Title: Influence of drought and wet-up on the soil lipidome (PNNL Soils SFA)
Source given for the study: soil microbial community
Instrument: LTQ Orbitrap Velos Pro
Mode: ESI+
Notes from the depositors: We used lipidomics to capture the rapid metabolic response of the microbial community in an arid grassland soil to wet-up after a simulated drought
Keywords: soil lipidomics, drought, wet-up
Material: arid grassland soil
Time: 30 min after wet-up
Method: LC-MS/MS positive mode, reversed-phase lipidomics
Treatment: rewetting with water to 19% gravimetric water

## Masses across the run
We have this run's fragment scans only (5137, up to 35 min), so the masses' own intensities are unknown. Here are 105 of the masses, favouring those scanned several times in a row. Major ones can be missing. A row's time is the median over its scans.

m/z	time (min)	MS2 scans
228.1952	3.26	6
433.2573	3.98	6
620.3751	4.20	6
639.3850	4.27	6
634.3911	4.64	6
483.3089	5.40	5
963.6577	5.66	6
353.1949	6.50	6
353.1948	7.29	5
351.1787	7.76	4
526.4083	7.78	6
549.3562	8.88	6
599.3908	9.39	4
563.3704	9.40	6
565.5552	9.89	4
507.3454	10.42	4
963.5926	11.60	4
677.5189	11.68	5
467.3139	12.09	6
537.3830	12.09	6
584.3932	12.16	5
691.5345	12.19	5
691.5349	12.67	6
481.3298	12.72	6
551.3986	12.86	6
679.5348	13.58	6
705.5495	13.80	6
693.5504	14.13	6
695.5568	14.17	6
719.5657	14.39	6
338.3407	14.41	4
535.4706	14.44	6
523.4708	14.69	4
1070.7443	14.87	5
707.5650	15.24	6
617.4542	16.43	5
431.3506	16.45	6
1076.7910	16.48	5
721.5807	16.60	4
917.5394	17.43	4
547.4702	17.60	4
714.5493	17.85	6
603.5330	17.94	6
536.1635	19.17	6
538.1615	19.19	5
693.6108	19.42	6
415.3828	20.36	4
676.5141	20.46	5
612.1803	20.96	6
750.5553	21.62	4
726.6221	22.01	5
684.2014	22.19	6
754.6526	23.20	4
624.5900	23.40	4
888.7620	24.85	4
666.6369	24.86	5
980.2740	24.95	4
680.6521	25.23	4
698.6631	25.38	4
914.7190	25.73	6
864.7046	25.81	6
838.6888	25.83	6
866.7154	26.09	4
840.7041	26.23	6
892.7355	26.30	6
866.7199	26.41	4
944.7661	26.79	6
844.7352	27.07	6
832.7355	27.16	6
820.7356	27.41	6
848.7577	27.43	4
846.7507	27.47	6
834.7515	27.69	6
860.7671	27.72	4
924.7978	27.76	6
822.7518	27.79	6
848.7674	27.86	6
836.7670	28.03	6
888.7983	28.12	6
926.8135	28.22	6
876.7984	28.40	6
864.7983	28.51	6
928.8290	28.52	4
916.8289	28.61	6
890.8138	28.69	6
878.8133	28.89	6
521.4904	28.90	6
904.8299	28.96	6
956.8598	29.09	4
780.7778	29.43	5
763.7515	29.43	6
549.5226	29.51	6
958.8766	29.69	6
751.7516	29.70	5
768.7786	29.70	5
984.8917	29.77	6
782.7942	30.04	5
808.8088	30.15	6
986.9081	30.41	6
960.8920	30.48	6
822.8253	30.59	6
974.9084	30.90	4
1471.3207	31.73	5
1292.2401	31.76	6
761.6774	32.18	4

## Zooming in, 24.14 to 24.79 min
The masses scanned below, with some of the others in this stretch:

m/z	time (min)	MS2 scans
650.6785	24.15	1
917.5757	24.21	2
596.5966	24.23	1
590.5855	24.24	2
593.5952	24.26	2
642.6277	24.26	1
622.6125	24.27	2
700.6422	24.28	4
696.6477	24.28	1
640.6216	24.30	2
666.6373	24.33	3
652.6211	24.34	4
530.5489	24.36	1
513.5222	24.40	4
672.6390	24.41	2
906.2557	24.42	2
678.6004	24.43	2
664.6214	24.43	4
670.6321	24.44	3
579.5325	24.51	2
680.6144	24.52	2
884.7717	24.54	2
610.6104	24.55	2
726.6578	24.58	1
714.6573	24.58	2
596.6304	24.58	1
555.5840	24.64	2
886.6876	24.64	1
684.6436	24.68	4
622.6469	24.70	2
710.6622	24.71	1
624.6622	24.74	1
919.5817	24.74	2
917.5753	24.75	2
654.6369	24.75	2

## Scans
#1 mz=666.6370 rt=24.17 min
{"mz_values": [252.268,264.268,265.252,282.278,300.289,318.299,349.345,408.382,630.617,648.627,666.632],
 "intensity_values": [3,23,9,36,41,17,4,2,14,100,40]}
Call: The ion is C42H84NO4+. Likely class: Sphingolipids.
Fragment ions: 666.632 precursor | 648.627 C42H82NO3+ (loss of H2O) | 630.617 C42H80NO2+ (loss of 2 H2O) | 349.345 C24H45O+ | 318.299 C18H40NO3+ | 300.289 C18H38NO2+ | 282.278 C18H36NO+ | 265.252 C18H33O+ | 264.268 C18H34N+

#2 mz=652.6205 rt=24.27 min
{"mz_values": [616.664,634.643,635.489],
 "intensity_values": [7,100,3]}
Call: Reads as inorganic or metal-containing ion.

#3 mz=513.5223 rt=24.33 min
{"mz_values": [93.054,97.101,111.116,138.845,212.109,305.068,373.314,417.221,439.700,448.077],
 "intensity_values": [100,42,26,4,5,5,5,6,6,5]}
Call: A weak lead: MG O-30:0, C33H68O3, [M+H]+.
Fragment ions: 111.116 C8H15+ | 97.101 C7H13+ | 93.054 C3H9O3+

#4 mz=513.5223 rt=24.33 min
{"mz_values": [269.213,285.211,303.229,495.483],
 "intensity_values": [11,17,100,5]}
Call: The ion is C33H69O3+. This scan alone may not settle the call. Much of the strong signal is not assigned to this ion.

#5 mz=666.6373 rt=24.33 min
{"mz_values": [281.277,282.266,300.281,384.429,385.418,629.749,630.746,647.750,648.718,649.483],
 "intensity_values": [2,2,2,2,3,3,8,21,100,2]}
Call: Best ion formula, uncertain: C42H84NO4+. Much of the strong signal is not assigned to this ion.

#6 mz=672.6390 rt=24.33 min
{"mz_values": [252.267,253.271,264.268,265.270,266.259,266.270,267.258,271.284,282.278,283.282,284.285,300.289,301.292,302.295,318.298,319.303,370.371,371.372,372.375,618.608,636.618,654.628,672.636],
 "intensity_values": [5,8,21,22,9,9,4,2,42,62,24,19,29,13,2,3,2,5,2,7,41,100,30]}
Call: Best ion formula, uncertain: C41H84NO5+. What was isolated is the M+2 isotope of that ion.

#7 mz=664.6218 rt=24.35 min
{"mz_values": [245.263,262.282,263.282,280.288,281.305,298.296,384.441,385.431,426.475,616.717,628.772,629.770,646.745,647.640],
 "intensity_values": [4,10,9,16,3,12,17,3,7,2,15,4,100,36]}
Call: The ion is C42H82NO4+. This scan alone may not settle the call. Much of the strong signal is not assigned to this ion.

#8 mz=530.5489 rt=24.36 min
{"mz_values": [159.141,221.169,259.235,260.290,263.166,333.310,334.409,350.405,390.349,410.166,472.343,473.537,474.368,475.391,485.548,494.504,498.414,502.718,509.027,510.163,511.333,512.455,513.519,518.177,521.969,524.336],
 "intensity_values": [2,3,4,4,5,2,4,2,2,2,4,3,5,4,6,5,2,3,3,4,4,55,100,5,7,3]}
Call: Elutes with scan 3, and the two masses fit one molecule, C33H68O3, as [M+H]+ there and [M+NH4]+ here. That would make the ion C33H72NO3+.

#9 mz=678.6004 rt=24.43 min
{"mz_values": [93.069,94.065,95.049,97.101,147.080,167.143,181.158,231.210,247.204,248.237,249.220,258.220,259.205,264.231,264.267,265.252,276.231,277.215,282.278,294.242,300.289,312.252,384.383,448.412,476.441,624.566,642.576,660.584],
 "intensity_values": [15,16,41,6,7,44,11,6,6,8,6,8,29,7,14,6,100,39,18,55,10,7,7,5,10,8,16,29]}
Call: Ion C42H80NO5+, likely [M+H]+ of C42H79NO5; structure open.
Fragment ions: 448.412 C29H54NO2+ | 384.383 C24H50NO2+ | 312.252 C18H34NO3+ | 300.289 C18H38NO2+ | 294.242 C18H32NO2+ | 282.278 C18H36NO+ | 277.215 C18H29O2+ | 276.231 C18H30NO+ | 265.252 C18H33O+ | 264.267 C18H34N+ | 264.231 C17H30NO+ | 259.205 C18H27O+ | 258.220 C18H28N+ | 249.220 C17H29O+ | 248.237 C17H30N+ | 247.204 C17H27O+ | 231.210 C17H27+ | 181.158 C12H21O+ | 167.143 C11H19O+ | 147.080 C10H11O+ | 97.101 C7H13+ | 95.049 C6H7O+ | 94.065 C6H8N+ | 93.069 C7H9+

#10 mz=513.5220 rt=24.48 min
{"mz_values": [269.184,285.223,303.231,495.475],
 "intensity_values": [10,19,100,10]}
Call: The ion is C33H69O3+. This scan alone may not settle the call. Much of the strong signal is not assigned to this ion.

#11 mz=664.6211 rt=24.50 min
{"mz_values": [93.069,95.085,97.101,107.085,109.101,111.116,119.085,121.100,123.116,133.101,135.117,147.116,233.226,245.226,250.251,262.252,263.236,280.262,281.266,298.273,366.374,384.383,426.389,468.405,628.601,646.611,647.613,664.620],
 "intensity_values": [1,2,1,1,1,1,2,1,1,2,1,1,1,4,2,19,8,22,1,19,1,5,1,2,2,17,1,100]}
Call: The ion is C42H82NO4+.
Fragment ions: 664.620 precursor | 646.611 C42H80NO3+ (loss of H2O) | 628.601 C42H78NO2+ (loss of 2 H2O) | 468.405 C28H54NO4+ | 384.383 C24H50NO2+ | 298.273 C18H36NO2+ | 280.262 C18H34NO+ | 263.236 C18H31O+ | 262.252 C18H32N+ | 245.226 C18H29+ | 233.226 C17H29+ | 147.116 C11H15+ | 135.117 C10H15+ | 133.101 C10H13+ | 123.116 C9H15+ | 121.100 C9H13+ | 119.085 C9H11+ | 109.101 C8H13+ | 107.085 C8H11+ | 97.101 C7H13+ | 95.085 C7H11+

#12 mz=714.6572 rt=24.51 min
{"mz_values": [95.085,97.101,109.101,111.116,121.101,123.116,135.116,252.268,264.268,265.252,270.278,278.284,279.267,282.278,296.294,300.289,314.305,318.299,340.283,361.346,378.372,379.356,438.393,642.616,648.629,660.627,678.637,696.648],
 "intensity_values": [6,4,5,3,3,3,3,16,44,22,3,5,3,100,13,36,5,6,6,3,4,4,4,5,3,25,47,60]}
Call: A weak lead: Cer 43:0;O5, C43H87NO6, [M+H]+.
Fragment ions: 696.648 C43H86NO5+ (loss of H2O) | 678.637 C43H84NO4+ (loss of 2 H2O) | 660.627 C43H82NO3+ (loss of 3 H2O) | 642.616 C43H80NO2+ | 340.283 C20H38NO3+ | 318.299 C18H40NO3+ | 314.305 C19H40NO2+ | 300.289 C18H38NO2+ | 296.294 C19H38NO+ | 282.278 C18H36NO+ | 278.284 C19H36N+ | 265.252 C18H33O+ | 264.268 C18H34N+ | 252.268 C17H34N+ | 109.101 C8H13+ | 95.085 C7H11+

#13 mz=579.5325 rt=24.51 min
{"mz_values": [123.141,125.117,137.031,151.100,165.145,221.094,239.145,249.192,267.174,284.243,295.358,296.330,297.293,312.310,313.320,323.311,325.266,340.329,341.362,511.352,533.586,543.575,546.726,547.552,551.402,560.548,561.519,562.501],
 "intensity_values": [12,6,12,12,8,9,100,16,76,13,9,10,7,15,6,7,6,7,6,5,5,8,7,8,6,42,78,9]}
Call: The ion is C37H71O4+. This scan alone may not settle the call.

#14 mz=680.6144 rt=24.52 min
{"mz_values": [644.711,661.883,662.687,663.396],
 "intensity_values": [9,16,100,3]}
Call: Reads as inorganic or metal-containing ion.

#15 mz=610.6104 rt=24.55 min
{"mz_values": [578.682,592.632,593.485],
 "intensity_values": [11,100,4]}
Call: The ion is C39H80NO3+. This scan alone may not settle the call. Much of the strong signal is not assigned to this ion.

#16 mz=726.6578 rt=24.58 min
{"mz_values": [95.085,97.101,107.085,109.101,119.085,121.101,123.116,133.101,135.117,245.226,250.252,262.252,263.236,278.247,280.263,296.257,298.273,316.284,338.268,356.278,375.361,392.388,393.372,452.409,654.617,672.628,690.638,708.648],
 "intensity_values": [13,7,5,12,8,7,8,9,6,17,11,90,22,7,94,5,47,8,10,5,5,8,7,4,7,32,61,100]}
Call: A weak lead: Cer 44:1;O5, C44H87NO6, [M+H]+.
Fragment ions: 708.648 C44H86NO5+ (loss of H2O) | 690.638 C44H84NO4+ (loss of 2 H2O) | 672.628 C44H82NO3+ (loss of 3 H2O) | 654.617 C44H80NO2+ | 452.409 C28H54NO3+ | 393.372 C26H49O2+ | 392.388 C26H50NO+ | 375.361 C26H47O+ | 356.278 C20H38NO4+ | 338.268 C20H36NO3+ | 316.284 C18H38NO3+ | 298.273 C18H36NO2+ | 296.257 C18H34NO2+ | 280.263 C18H34NO+ | 278.247 C18H32NO+ | 263.236 C18H31O+ | 262.252 C18H32N+ | 250.252 C17H32N+ | 245.226 C18H29+ | 135.117 C10H15+ | 133.101 C10H13+ | 123.116 C9H15+ | 121.101 C9H13+ | 119.085 C9H11+ | 109.101 C8H13+ | 107.085 C8H11+ | 97.101 C7H13+ | 95.085 C7H11+

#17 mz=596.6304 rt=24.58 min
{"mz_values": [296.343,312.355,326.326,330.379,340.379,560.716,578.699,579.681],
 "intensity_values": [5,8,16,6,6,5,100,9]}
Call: Reads as inorganic or metal-containing ion. This scan alone may not settle the call.

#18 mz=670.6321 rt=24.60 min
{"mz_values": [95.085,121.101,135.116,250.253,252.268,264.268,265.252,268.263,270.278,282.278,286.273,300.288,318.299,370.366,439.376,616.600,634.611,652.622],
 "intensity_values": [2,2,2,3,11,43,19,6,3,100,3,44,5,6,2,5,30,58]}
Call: Ion C41H84NO5+, likely [M+H]+ of C41H83NO5; structure open.
Fragment ions: 652.622 C41H82NO4+ (loss of H2O) | 634.611 C41H80NO3+ (loss of 2 H2O) | 616.600 C41H78NO2+ (loss of 3 H2O) | 370.366 C23H48NO2+ | 318.299 C18H40NO3+ | 300.288 C18H38NO2+ | 282.278 C18H36NO+ | 268.263 C17H34NO+ | 265.252 C18H33O+ | 264.268 C18H34N+ | 252.268 C17H34N+

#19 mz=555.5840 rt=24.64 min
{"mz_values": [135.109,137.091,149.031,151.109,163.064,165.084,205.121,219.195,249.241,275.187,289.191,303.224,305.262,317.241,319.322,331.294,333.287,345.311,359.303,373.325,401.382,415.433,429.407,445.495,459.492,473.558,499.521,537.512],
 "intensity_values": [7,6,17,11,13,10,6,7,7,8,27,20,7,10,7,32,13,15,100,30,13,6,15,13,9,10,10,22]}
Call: The ion is C40H75+. This scan alone may not settle the call. Much of the strong signal is not assigned to this ion.

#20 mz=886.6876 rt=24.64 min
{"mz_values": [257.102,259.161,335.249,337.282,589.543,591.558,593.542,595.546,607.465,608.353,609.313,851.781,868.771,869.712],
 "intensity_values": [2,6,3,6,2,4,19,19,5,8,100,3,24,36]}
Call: Best ion formula, uncertain: C57H92NO6+. This scan alone may not settle the call. Much of the strong signal is not assigned to this ion.

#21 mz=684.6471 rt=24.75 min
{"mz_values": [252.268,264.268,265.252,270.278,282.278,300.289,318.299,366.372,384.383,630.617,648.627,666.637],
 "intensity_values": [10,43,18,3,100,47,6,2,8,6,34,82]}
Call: Ion C42H86NO5+, likely [M+H]+ of C42H85NO5; structure open.
Fragment ions: 666.637 C42H84NO4+ (loss of H2O) | 648.627 C42H82NO3+ (loss of 2 H2O) | 630.617 C42H80NO2+ (loss of 3 H2O) | 384.383 C24H50NO2+ | 318.299 C18H40NO3+ | 300.289 C18H38NO2+ | 282.278 C18H36NO+ | 265.252 C18H33O+ | 264.268 C18H34N+ | 252.268 C17H34N+

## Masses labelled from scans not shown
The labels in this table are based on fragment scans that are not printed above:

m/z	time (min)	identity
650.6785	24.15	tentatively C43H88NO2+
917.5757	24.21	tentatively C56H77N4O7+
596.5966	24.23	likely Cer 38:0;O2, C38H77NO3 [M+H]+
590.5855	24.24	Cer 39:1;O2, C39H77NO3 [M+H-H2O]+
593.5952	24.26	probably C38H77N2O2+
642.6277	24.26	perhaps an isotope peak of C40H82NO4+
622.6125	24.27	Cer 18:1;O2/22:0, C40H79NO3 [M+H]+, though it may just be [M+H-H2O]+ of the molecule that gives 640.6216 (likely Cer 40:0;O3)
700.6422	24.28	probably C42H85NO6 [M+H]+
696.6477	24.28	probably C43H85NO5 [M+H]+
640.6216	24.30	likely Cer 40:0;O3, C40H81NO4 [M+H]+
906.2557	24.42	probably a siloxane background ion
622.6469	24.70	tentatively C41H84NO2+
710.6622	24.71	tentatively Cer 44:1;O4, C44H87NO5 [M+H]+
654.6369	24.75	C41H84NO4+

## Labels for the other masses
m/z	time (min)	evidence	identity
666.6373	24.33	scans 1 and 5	C42H84NO4+
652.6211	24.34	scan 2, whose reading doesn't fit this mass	unknown
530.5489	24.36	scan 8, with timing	probably [M+NH4]+ of the molecule that gives 513.5222 (tentatively MG O-30:0)
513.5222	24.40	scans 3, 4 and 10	tentatively MG O-30:0, C33H68O3 [M+H]+
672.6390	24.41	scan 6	perhaps an isotope peak of C41H84NO5+
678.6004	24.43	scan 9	probably C42H79NO5 [M+H]+
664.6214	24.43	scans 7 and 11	probably C42H82NO4+ (the spectrum may be mixed)
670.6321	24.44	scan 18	probably C41H83NO5 [M+H]+
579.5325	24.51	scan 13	probably C37H71O4+
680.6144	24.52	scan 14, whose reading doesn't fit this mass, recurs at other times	unknown (perhaps background, or a peak's tail)
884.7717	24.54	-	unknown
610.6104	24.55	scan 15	probably C39H80NO3+ (the spectrum may be mixed)
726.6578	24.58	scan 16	tentatively Cer 44:1;O5, C44H87NO6 [M+H]+
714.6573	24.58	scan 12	tentatively Cer 43:0;O5, C43H87NO6 [M+H]+
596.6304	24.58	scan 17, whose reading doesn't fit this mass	unknown
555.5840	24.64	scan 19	probably C40H75+ (the spectrum may be mixed)
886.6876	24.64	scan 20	tentatively C57H92NO6+ (the spectrum may be mixed)
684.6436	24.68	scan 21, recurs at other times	probably C42H85NO5 [M+H]+ (perhaps background, or a peak's tail)
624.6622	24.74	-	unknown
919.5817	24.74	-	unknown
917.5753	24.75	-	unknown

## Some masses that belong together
- At 24.40 min, 2 masses probably come from one molecule, tentatively MG O-30:0 (C33H68O3): 513.5222 [M+H]+ and 530.5489 [M+NH4]+.